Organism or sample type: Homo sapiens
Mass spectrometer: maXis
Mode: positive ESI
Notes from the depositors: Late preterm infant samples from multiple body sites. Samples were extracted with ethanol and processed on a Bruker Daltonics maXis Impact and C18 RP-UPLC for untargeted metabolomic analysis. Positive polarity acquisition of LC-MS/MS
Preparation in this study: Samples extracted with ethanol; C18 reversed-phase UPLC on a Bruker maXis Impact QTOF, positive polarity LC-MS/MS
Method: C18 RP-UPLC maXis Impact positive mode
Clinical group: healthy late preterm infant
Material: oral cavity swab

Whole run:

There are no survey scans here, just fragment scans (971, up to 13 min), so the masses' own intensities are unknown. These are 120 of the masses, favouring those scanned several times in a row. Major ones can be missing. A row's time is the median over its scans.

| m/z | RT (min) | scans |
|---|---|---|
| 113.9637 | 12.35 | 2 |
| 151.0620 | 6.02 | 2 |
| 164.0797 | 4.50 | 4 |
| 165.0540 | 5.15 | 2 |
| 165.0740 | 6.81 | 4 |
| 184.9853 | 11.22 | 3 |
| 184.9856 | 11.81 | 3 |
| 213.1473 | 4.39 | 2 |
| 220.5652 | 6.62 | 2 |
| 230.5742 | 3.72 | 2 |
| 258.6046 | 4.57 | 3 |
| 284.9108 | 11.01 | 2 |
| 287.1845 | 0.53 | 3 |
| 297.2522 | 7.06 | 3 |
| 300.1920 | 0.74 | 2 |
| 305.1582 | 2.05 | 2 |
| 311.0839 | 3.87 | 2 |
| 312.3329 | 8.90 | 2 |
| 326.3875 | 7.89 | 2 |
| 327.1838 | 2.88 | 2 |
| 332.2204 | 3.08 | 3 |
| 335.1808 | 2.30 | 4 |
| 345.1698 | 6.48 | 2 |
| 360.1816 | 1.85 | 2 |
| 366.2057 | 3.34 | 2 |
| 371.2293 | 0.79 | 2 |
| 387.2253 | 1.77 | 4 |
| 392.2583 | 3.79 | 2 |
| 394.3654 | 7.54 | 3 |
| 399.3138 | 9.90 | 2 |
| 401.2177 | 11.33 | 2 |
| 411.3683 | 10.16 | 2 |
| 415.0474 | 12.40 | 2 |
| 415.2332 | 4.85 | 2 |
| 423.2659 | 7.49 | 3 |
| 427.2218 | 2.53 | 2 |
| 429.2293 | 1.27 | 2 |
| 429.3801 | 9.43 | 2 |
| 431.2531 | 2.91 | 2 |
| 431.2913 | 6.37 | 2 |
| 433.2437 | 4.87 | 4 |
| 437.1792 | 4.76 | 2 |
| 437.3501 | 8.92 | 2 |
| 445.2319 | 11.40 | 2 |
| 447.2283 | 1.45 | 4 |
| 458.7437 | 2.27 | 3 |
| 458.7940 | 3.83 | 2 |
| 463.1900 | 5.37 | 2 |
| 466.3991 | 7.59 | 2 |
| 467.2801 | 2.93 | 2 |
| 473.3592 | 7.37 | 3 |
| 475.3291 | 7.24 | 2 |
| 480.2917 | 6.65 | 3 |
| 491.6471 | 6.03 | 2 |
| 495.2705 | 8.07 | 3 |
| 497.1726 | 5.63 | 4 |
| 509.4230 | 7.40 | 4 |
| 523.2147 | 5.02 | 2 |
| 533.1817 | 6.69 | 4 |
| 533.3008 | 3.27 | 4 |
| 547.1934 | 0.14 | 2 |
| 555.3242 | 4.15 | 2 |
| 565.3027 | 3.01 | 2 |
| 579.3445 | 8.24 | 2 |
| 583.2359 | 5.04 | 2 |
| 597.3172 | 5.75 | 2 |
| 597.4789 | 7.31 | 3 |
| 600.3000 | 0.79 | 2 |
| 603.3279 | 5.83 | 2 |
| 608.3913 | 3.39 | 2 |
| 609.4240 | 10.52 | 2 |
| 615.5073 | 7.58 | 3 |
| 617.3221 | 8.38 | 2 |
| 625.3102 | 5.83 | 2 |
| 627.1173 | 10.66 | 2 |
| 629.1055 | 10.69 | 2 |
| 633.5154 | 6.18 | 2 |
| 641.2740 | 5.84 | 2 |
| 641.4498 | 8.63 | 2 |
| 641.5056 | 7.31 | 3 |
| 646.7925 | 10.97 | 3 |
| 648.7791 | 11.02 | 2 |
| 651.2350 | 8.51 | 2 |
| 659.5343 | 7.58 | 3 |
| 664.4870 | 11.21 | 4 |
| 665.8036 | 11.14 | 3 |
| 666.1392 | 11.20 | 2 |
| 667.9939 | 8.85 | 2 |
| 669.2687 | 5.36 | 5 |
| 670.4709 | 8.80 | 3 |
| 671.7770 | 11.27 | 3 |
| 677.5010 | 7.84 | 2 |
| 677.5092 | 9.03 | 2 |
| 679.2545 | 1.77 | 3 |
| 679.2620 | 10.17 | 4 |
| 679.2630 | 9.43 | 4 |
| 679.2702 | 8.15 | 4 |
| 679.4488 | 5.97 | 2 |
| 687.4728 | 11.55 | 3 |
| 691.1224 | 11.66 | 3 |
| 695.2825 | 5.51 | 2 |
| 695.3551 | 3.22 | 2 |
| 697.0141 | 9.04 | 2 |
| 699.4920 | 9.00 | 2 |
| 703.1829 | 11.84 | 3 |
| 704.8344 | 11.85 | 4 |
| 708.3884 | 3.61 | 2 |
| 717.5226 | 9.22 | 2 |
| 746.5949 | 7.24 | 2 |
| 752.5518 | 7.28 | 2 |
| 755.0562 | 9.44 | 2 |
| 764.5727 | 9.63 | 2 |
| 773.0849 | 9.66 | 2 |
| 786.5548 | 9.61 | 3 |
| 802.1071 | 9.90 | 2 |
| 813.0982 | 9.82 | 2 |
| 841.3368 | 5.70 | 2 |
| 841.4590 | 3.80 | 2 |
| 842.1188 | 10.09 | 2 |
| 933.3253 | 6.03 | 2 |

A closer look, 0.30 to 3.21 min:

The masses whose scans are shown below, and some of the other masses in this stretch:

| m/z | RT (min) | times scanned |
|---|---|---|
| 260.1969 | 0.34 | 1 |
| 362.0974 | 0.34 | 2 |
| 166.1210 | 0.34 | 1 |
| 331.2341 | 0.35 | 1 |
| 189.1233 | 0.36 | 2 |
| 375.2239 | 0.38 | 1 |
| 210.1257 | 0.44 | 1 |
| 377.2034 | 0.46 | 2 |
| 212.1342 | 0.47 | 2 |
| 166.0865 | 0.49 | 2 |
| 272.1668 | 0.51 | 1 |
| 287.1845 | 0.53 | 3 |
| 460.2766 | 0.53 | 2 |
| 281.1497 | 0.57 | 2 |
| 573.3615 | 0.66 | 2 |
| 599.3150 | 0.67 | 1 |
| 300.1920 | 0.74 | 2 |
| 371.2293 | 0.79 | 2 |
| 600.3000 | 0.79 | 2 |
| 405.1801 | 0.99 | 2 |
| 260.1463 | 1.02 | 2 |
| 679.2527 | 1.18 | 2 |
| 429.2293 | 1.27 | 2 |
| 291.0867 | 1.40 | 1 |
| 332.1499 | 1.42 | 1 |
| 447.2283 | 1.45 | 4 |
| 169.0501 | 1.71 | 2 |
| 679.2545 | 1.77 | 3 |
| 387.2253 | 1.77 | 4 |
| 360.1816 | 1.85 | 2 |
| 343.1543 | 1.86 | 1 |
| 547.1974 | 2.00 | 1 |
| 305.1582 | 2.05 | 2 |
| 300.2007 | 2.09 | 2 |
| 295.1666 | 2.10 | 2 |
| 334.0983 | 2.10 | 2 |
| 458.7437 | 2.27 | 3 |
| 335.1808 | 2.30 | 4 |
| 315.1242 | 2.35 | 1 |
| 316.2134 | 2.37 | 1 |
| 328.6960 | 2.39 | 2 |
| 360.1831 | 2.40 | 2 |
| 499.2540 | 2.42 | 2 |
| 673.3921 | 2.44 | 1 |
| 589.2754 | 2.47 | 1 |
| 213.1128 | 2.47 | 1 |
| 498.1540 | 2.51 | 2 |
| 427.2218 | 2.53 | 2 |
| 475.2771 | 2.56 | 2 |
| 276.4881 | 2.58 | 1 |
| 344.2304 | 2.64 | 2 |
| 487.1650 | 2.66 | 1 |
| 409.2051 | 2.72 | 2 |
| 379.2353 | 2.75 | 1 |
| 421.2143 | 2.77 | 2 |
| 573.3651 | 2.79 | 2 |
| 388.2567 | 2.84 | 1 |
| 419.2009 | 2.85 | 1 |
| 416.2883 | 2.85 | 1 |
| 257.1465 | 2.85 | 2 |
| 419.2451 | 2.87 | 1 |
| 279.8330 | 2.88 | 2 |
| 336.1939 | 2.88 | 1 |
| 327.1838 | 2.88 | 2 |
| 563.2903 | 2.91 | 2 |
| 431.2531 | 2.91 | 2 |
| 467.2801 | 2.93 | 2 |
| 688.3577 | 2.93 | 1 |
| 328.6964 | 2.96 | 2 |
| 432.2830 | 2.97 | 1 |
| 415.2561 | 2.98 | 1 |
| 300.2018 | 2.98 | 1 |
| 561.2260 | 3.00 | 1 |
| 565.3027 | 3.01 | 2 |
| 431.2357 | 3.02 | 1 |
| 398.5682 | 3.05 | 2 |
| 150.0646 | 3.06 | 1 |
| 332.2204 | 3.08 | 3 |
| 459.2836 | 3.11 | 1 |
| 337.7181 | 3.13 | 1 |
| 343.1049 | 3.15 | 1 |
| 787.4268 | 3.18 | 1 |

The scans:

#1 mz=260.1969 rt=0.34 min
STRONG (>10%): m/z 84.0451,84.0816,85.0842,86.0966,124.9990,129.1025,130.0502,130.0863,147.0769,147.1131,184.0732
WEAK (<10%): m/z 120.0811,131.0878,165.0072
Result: C12H26N3O3+; most likely C12H25N3O3 as [M+H]+. No structure assigned. Confidence 0.94. Likely class: Carboxylic acids and derivatives.
Peaks: 147.1131 C6H15N2O2+ | 147.0769 C5H11N2O3+ | 130.0863 C6H12NO2+ | 130.0502 C5H8NO3+ | 129.1025 C6H13N2O+ | 120.0811 C8H10N+ | 86.0966 C5H12N+ | 84.0816 C5H10N+ | 84.0451 C4H6NO+
Ranked candidates for C12H25N3O3 [M+H]+: isoleucyl-lysine, CCC(C)C(N)C(=O)NC(CCCCN)C(=O)O (20%) | leucyllysine, CC(C)CC(N)C(=O)NC(CCCCN)C(=O)O (12%) | none of these (68%)

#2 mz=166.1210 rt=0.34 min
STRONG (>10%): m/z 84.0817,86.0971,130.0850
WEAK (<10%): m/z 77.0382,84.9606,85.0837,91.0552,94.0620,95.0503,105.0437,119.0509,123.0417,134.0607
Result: Small ions: 86.0971 C5H12N+, 84.0817 C5H10N+. Possible markers: 86.0971 (leucine or isoleucine immonium), 84.0817 (lysine or pipecolate immonium). Formula candidates: C10H16NO+ 0.41.

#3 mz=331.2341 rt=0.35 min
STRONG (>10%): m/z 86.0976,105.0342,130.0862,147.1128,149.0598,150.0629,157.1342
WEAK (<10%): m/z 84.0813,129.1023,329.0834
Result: C15H31N4O4+; most likely C15H30N4O4 as [M+H]+. No structure assigned. Confidence 0.91. Likely class: Polypeptides. A better scan would help confirm this.
Peaks: 157.1342 C8H17N2O+ | 149.0598 C9H9O2+ | 147.1128 C6H15N2O2+ | 130.0862 C6H12NO2+ | 129.1023 C6H13N2O+ | 105.0342 C7H5O+ | 86.0976 C5H12N+ | 84.0813 C5H10N+
Ranked candidates for C15H30N4O4 [M+H]+: alanylisoleucyllysine, CCC(C)C(NC(=O)C(C)N)C(=O)NC(CCCCN)C(=O)O (8%) | alanylleucyllysine, CC(C)CC(NC(=O)C(C)N)C(=O)NC(CCCCN)C(=O)O (5%) | none of these (87%)

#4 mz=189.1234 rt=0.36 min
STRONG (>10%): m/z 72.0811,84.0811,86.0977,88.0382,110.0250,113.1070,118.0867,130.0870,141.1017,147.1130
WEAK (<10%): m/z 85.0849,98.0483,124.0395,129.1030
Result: C8H17N2O3+; most likely C8H16N2O3 as [M+H]+. No structure assigned. Confidence 0.79. Likely class: Carboxylic acids and derivatives.
Peaks: 147.1130 C6H15N2O2+ loss of C2H2O | 141.1017 C7H13N2O+ loss of CH4O2 | 130.0870 C6H12NO2+ loss of C2H5NO | 129.1030 C6H13N2O+ loss of C2H4O2 | 118.0867 C5H12NO2+ loss of C3H5NO | 113.1070 C6H13N2+ loss of C2H4O3 | 88.0382 C3H6NO2+ | 86.0977 C5H12N+ | 84.0811 C5H10N+ | 72.0811 C4H10N+
Ranked candidates for C8H16N2O3 [M+H]+: N-alpha-acetyllysine, CC(=O)NC(CCCCN)C(=O)O (37%) | none of these (63%)

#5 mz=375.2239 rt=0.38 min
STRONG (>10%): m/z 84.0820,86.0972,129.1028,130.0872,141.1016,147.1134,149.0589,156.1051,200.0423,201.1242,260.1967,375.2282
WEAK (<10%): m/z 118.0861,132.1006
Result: [M+H]+ of C16H30N4O6; a weak lead is aspartylisoleucyllysine, CCC(C)C(NC(=O)C(N)CC(=O)O)C(=O)NC(CCCCN)C(=O)O or something close to it. Confidence 0.52. Likely class: Polypeptides.
Peaks: 375.2282 C16H31N4O6+ (precursor) | 260.1967 C12H26N3O3+ | 201.1242 C9H17N2O3+ | 147.1134 C6H15N2O2+ | 141.1016 C7H13N2O+ | 130.0872 C6H12NO2+ | 129.1028 C6H13N2O+ | 118.0861 C5H12NO2+ | 86.0972 C5H12N+ | 84.0820 C5H10N+
Ranked candidates for C16H30N4O6 [M+H]+: aspartylisoleucyllysine, CCC(C)C(NC(=O)C(N)CC(=O)O)C(=O)NC(CCCCN)C(=O)O (6%) | aspartylleucyllysine, CC(C)CC(NC(=O)C(N)CC(=O)O)C(=O)NC(CCCCN)C(=O)O (4%) | none of these (90%)

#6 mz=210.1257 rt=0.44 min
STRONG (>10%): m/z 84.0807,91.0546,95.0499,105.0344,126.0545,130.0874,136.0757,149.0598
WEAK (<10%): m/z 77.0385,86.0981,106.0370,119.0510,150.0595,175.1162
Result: Tentative composition C10H16N3O2+. A better scan would help confirm this. Confidence 0.75.
Peaks: 149.0598 C9H9O2+ loss of CH7N3 | 136.0757 C8H10NO+ loss of C2H6N2O | 130.0874 C6H12NO2+ loss of C4H4N2 | 126.0545 C6H8NO2+ loss of C4H8N2 | 119.0510 C8H7O+ loss of C2H9N3O | 105.0344 C7H5O+ | 95.0499 C6H7O+ | 91.0546 C7H7+ | 86.0981 C5H12N+ | 84.0807 C5H10N+ | 77.0385 C6H5+

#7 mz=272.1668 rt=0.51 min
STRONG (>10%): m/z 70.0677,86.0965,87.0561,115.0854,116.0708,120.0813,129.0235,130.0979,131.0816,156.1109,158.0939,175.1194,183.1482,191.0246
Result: Small ions: 116.0708 C5H10NO2+, 115.0854 C5H11N2O+, 86.0965 C5H12N+. Possible markers: 86.0965 (leucine or isoleucine immonium).

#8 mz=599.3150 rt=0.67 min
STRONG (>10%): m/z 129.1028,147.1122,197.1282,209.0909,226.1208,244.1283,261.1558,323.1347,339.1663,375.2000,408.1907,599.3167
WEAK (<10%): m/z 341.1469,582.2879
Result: Mass differences fit NH3 to 582.2879. Formula candidates: C24H47N4O13+ 0.24; C29H47N2O11+ 0.10.

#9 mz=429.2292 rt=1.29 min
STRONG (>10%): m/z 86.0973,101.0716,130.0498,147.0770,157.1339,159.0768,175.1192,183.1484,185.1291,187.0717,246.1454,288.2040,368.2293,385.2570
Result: Small ions: 101.0716 C4H9N2O+, 86.0973 C5H12N+. Possible markers: 86.0973 (leucine or isoleucine immonium).

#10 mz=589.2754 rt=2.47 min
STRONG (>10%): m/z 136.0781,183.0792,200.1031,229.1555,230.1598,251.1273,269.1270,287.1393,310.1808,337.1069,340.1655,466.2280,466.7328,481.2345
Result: Unknown.

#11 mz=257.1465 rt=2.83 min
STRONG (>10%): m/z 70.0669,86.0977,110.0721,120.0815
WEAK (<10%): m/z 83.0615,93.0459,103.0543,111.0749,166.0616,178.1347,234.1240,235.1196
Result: Small ions: 86.0977 C5H12N+, 83.0615 C4H7N2+, 70.0669 C4H8N+. Possible markers: 86.0977 (leucine or isoleucine immonium).

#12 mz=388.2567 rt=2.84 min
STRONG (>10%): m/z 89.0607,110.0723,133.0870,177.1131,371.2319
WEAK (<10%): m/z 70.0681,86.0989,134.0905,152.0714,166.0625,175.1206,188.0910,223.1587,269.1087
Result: [M+NH4]+ of C16H34O9, probably Octaethylene glycol, OCCOCCOCCOCCOCCOCCOCCOCCO. Confidence 0.88. Likely class: Organooxygen compounds.
Peaks: 371.2319 C16H35O9+ loss of NH3 | 188.0910 C8H14NO4+ | 177.1131 C8H17O4+ from *CCOCCOCCOCCO | 152.0714 C8H10NO2+ | 133.0870 C6H13O3+ from *CCOCCOCCO | 89.0607 C4H9O2+ from *CCOCCO
Ranked candidates for C16H34O9 [M+NH4]+: Octaethylene glycol, OCCOCCOCCOCCOCCOCCOCCOCCO (88%) | none of these (12%)

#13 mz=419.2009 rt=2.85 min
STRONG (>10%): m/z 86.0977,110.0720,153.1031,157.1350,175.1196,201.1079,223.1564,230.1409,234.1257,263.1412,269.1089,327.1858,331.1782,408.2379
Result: Small ions: 86.0977 C5H12N+. Possible markers: 86.0977 (leucine or isoleucine immonium). Formula candidates: C22H31N2O4S+ 0.10.

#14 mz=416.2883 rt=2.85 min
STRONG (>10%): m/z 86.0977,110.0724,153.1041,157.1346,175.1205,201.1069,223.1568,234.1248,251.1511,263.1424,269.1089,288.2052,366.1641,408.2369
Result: Tentative composition C18H42NO9+. A better scan would help confirm this. Much of the strong signal is not assigned to this ion.

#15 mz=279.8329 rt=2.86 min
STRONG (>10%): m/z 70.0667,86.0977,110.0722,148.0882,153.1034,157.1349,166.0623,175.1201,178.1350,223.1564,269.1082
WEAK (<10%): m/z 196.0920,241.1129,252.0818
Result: Small ions: 70.0667 C4H8N+. Possible markers: 70.0667 (proline immonium).

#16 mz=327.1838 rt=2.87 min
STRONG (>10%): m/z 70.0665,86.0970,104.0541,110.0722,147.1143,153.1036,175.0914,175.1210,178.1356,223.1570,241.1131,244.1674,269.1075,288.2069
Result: Small ions: 86.0970 C5H12N+, 70.0665 C4H8N+. Possible markers: 86.0970 (leucine or isoleucine immonium), 70.0665 (proline immonium).

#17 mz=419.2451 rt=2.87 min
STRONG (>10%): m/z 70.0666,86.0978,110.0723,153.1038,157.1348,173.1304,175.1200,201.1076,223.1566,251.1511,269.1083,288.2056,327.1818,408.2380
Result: Small ions: 86.0978 C5H12N+, 70.0666 C4H8N+. Possible markers: 86.0978 (leucine or isoleucine immonium), 70.0666 (proline immonium).

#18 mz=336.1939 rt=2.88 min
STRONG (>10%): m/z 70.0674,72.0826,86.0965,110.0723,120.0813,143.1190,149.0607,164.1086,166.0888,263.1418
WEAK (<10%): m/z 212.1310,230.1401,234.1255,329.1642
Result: C17H26N3O4+; most likely C17H25N3O4 as [M+H]+. No structure assigned. Confidence 0.83.
Peaks: 263.1418 C14H19N2O3+ loss of C3H7NO | 234.1255 C12H16N3O2+ | 230.1401 C11H20NO4+ | 166.0888 C9H12NO2+ | 164.1086 C10H14NO+ | 149.0607 C9H9O2+ | 143.1190 C7H15N2O+ | 120.0813 C8H10N+ | 110.0723 C5H8N3+ | 86.0965 C5H12N+ | 72.0826 C4H10N+
Ranked candidates for C17H25N3O4 [M+H]+: Gly-Leu-Phe, CC(C)CC(NC(=O)CN)C(=O)NC(Cc1ccccc1)C(=O)O (21%) | Val-Ala-Phe, CC(NC(=O)C(N)C(C)C)C(=O)NC(Cc1ccccc1)C(=O)O (11%) | Ala-Val-Phe, CC(N)C(=O)NC(C(=O)NC(Cc1ccccc1)C(=O)O)C(C)C (6%) | Leu-Gly-Phe, CC(C)CC(N)C(=O)NCC(=O)NC(Cc1ccccc1)C(=O)O (4%) | none of these (58%)

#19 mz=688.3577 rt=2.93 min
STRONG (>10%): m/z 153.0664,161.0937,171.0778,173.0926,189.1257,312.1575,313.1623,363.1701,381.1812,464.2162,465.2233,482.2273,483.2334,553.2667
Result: No confident match or formula.

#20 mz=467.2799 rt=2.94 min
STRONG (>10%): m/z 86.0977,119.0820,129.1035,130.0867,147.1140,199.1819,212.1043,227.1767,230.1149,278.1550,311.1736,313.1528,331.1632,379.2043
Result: Small ions: 86.0977 C5H12N+. Possible markers: 86.0977 (leucine or isoleucine immonium).

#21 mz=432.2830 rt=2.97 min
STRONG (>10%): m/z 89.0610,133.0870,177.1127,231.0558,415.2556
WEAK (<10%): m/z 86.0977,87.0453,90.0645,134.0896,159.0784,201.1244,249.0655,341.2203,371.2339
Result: [M+NH4]+ of C18H38O10, probably Nonaethylene glycol, OCCOCCOCCOCCOCCOCCOCCOCCOCCO. Confidence 0.84. Likely class: Organooxygen compounds.
Peaks: 415.2556 C18H39O10+ loss of NH3 | 341.2203 C15H33O8+ from *COCCOCCOCCOCCOCCOCCOCCO | 177.1127 C8H17O4+ from *CCOCCOCCOCCO | 133.0870 C6H13O3+ from *CCOCCOCCO | 89.0610 C4H9O2+ from *CCOCCO | 87.0453 C4H7O2+
Ranked candidates for C18H38O10 [M+NH4]+: Nonaethylene glycol, OCCOCCOCCOCCOCCOCCOCCOCCOCCO (84%) | none of these (16%)

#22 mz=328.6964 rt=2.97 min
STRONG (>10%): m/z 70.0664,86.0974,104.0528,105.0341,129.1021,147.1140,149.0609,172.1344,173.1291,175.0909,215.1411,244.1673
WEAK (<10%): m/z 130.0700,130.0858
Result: Small ions: 86.0974 C5H12N+, 70.0664 C4H8N+. Possible markers: 86.0974 (leucine or isoleucine immonium), 70.0664 (proline immonium).

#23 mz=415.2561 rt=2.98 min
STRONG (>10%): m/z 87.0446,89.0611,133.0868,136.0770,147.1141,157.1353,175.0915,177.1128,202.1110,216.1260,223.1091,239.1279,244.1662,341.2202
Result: Comes out with scan 21, and together they fit one molecule, C18H38O10, as [M+NH4]+ there and [M+H]+ here. [M+H]+ of C18H38O10, probably Nonaethylene glycol, OCCOCCOCCOCCOCCOCCOCCOCCOCCO. Confidence 0.83. Likely class: Organooxygen compounds.
Peaks: 341.2202 C15H33O8+ from *COCCOCCOCCOCCOCCOCCOCCO | 177.1128 C8H17O4+ from *CCOCCOCCOCCO | 133.0868 C6H13O3+ from *CCOCCOCCO | 89.0611 C4H9O2+ from *CCOCCO | 87.0446 C4H7O2+
Ranked candidates for C18H38O10 [M+H]+: Nonaethylene glycol, OCCOCCOCCOCCOCCOCCOCCOCCOCCO (83%) | none of these (17%)

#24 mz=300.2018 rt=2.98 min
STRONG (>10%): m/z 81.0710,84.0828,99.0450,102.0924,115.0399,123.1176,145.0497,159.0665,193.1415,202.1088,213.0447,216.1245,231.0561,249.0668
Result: Reads as magnesium adduct ion (MgC12H31NO4Na+). Confidence 0.56.

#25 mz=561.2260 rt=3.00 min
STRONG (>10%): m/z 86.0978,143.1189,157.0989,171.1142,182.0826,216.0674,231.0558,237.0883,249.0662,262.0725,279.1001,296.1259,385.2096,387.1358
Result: Small ions: 86.0978 C5H12N+. Possible markers: 86.0978 (leucine or isoleucine immonium).

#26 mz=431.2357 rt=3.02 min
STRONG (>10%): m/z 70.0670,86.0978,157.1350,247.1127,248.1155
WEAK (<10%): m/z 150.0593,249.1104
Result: C19H35N4O5S+; most likely C19H34N4O5S as [M+H]+. No structure assigned. Confidence 0.97. Likely class: Polypeptides.
Peaks: 249.1104 C14H17O4+ | 247.1127 C10H19N2O3S+ | 157.1350 C8H17N2O+ | 86.0978 C5H12N+ | 70.0670 C4H8N+
Ranked candidates for C19H34N4O5S [M+H]+: CCC(C)C(NC(=O)C(C)N)C(=O)N1CCCC1C(=O)NC(CCSC)C(=O)O (26%) | CSCCC(NC(=O)C1CCCN1C(=O)C(CC(C)C)NC(=O)C(C)N)C(=O)O (16%) | none of these (58%)

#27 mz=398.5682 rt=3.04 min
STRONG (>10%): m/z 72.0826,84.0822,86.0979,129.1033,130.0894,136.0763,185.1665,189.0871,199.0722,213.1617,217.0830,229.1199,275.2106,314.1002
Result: Small ions: 86.0979 C5H12N+, 84.0822 C5H10N+, 72.0826 C4H10N+. Possible markers: 86.0979 (leucine or isoleucine immonium), 84.0822 (lysine or pipecolate immonium).

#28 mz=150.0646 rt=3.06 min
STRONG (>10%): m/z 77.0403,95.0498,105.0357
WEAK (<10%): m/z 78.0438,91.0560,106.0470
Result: C7H8N3O+; most likely C7H7N3O as [M+H]+. No structure assigned. Much of the strong signal is not assigned to this ion.

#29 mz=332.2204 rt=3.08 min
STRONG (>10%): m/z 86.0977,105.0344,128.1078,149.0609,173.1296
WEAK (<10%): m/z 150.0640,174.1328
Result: C15H30N3O5+; most likely C15H29N3O5 as [M+H]+. No structure assigned. Confidence 0.95. Likely class: Carboxylic acids and derivatives.
Peaks: 173.1296 C8H17N2O2+ | 149.0609 C9H9O2+ | 128.1078 C7H14NO+ | 105.0344 C7H5O+ | 86.0977 C5H12N+
Ranked candidates for C15H29N3O5 [M+H]+: Ser-Ile-Ile, CCC(C)C(NC(=O)C(NC(=O)C(N)CO)C(C)CC)C(=O)O (16%) | Ser-Ile-Leu, CCC(C)C(NC(=O)C(N)CO)C(=O)NC(CC(C)C)C(=O)O (10%) | Ser-Leu-Leu, CC(C)CC(NC(=O)C(CC(C)C)NC(=O)C(N)CO)C(=O)O (4%) | Ser-Leu-Ile, CCC(C)C(NC(=O)C(CC(C)C)NC(=O)C(N)CO)C(=O)O (4%) | none of these (66%)

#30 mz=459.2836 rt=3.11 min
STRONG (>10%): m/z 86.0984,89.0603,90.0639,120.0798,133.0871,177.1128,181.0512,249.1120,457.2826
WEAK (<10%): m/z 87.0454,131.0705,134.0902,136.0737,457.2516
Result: Small ions: 89.0603 C4H9O2+, 87.0454 C4H7O2+, 86.0984 C5H12N+. Possible markers: 89.0603 (polyethylene glycol unit).

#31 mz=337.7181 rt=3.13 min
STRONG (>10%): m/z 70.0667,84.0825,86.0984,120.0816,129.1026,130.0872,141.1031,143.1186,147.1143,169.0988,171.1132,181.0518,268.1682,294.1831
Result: Small ions: 86.0984 C5H12N+, 84.0825 C5H10N+, 70.0667 C4H8N+. Possible markers: 86.0984 (leucine or isoleucine immonium), 84.0825 (lysine or pipecolate immonium), 70.0667 (proline immonium).

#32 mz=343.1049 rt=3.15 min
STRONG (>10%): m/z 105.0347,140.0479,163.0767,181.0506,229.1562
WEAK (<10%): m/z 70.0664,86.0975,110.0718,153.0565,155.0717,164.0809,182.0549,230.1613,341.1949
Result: [M+H-H2O]+ of C15H20O10; a weak lead is COc1cc(C(=O)OCC2OC(O)C(O)C(O)C2O)cc(OC)c1O or something close to it. Confidence 0.51.
Peaks: 181.0506 C9H9O4+ | 163.0767 C10H11O2+ | 155.0717 C8H11O3+ | 153.0565 C8H9O3+ | 105.0347 C7H5O+
Ranked candidates for C15H20O10 [M+H-H2O]+: COc1cc(C(=O)OCC2OC(O)C(O)C(O)C2O)cc(OC)c1O (30%) | Benzoic acid + 1O, 2MeO, O-Hex, COc1cc(C(=O)OC2OC(CO)C(O)C(O)C2O)cc(OC)c1O (8%) | COc1cc(C(=O)OC2C(O)OC(CO)C(O)C2O)cc(OC)c1O (5%) | COc1cc(C(=O)OC2C(O)C(O)OC(CO)C2O)cc(OC)c1O (in silico) (4%) | none of these (53%)

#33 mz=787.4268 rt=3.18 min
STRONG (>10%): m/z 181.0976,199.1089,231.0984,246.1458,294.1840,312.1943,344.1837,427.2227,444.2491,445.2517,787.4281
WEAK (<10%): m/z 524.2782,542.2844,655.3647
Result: C34H59N8O13+; most likely C34H58N8O13 as [M+H]+. No structure assigned. Confidence 0.89.
Peaks: 787.4281 C34H59N8O13+ (precursor) | 199.1089 C9H15N2O3+ | 181.0976 C9H13N2O2+

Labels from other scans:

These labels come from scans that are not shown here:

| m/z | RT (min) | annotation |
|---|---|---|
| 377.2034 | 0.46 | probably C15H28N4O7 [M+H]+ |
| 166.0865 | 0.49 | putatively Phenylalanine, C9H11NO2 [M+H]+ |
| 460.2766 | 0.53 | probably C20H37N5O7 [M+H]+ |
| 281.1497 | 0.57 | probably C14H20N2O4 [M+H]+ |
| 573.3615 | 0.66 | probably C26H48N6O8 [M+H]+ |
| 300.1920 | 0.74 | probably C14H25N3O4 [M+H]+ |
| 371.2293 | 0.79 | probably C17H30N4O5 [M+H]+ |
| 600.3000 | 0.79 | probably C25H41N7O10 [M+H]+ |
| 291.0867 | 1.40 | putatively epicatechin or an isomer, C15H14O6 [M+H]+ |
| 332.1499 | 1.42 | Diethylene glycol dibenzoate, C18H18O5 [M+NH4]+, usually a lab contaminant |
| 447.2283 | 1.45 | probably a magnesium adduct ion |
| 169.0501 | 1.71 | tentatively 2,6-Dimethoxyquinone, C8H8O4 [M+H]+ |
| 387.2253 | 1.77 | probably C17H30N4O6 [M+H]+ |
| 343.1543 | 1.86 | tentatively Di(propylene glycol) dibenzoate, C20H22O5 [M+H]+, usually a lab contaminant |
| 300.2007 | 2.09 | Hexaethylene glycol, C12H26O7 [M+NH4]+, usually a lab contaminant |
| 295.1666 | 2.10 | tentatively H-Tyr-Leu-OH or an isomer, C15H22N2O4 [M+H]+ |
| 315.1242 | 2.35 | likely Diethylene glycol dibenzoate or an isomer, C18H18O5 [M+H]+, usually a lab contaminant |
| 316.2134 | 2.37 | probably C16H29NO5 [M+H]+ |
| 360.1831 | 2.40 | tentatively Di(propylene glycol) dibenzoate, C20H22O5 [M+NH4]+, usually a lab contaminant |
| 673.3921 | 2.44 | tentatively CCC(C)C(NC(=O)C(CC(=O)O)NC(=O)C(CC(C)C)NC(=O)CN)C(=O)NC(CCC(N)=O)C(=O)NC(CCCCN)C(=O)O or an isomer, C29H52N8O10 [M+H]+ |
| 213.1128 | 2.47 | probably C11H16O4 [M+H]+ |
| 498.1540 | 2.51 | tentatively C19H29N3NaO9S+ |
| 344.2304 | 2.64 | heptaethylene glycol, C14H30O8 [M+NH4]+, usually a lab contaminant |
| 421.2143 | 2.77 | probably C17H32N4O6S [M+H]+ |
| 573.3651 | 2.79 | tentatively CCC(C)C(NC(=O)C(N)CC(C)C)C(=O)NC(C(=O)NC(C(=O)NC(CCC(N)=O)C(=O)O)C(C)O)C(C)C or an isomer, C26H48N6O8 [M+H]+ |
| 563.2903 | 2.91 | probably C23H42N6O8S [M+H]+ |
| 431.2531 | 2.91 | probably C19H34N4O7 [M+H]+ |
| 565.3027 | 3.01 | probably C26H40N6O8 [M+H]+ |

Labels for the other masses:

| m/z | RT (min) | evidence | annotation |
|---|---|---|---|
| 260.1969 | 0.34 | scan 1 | probably C12H25N3O3 [M+H]+ |
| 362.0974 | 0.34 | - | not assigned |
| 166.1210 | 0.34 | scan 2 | not assigned |
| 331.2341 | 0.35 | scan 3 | probably C15H30N4O4 [M+H]+ |
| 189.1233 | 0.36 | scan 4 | probably C8H16N2O3 [M+H]+ |
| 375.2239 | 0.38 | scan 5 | tentatively aspartylisoleucyllysine or an isomer, C16H30N4O6 [M+H]+ |
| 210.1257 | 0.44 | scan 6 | tentatively C10H16N3O2+ |
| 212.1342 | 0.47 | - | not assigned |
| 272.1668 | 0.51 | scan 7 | not assigned |
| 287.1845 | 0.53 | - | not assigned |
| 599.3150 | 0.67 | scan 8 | not assigned |
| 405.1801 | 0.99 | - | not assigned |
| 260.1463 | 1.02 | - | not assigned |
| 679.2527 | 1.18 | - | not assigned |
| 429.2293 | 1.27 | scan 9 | not assigned |
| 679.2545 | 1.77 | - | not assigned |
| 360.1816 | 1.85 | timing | probably [M+NH4]+ of the molecule that gives 343.1543 (tentatively Di(propylene glycol) dibenzoate), usually a lab contaminant |
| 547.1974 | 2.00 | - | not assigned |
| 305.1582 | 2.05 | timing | probably [M+Na]+ of the molecule that gives 300.2007 (Hexaethylene glycol), usually a lab contaminant |
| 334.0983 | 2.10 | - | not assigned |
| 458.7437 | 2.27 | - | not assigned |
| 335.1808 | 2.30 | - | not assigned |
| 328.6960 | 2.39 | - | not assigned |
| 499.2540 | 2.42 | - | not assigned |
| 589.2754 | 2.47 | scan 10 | not assigned |
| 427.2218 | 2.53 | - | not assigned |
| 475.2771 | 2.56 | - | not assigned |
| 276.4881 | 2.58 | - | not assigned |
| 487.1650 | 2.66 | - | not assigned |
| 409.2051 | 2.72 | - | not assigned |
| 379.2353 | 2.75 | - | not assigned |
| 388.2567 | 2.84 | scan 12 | likely Octaethylene glycol, C16H34O9 [M+NH4]+, usually a lab contaminant |
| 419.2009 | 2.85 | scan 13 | not assigned |
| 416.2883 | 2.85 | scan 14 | tentatively C18H42NO9+ (the spectrum may be mixed) |
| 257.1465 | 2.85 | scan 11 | not assigned |
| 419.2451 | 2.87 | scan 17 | not assigned |
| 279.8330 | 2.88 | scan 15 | not assigned |
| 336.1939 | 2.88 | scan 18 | probably C17H25N3O4 [M+H]+ |
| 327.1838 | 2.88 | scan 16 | not assigned |
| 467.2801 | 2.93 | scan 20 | not assigned |
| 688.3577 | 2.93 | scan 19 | not assigned |
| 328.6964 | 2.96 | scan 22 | not assigned |
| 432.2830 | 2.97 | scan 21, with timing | probably [M+NH4]+ of the molecule that gives 415.2561 (likely Nonaethylene glycol), usually a lab contaminant |
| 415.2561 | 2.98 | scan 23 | likely Nonaethylene glycol, C18H38O10 [M+H]+, usually a lab contaminant |
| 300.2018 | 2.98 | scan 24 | probably a magnesium adduct ion |
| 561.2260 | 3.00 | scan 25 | not assigned |
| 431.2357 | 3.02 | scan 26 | probably C19H34N4O5S [M+H]+ |
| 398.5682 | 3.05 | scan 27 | not assigned |
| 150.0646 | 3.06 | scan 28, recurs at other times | probably C7H7N3O [M+H]+ (the spectrum may be mixed) (perhaps background, or a peak's tail) |
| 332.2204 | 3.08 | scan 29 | probably C15H29N3O5 [M+H]+ |
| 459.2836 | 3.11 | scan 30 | not assigned |
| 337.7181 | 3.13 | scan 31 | not assigned |
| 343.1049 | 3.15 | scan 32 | tentatively COc1cc(C(=O)OCC2OC(O)C(O)C(O)C2O)cc(OC)c1O or an isomer, C15H20O10 [M+H-H2O]+ |
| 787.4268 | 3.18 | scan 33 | probably C34H58N8O13 [M+H]+ |

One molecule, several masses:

- At 1.86 min, 2 masses probably come from one molecule, tentatively Di(propylene glycol) dibenzoate (C20H22O5), usually a lab contaminant: 343.1543 [M+H]+ and 360.1816 [M+NH4]+.
- At 2.09 min, 2 masses probably come from one molecule, Hexaethylene glycol (C12H26O7), usually a lab contaminant: 300.2007 [M+NH4]+ and 305.1582 [M+Na]+.
- At 2.98 min, 2 masses probably come from one molecule, likely Nonaethylene glycol (C18H38O10), usually a lab contaminant: 415.2561 [M+H]+ and 432.2830 [M+NH4]+.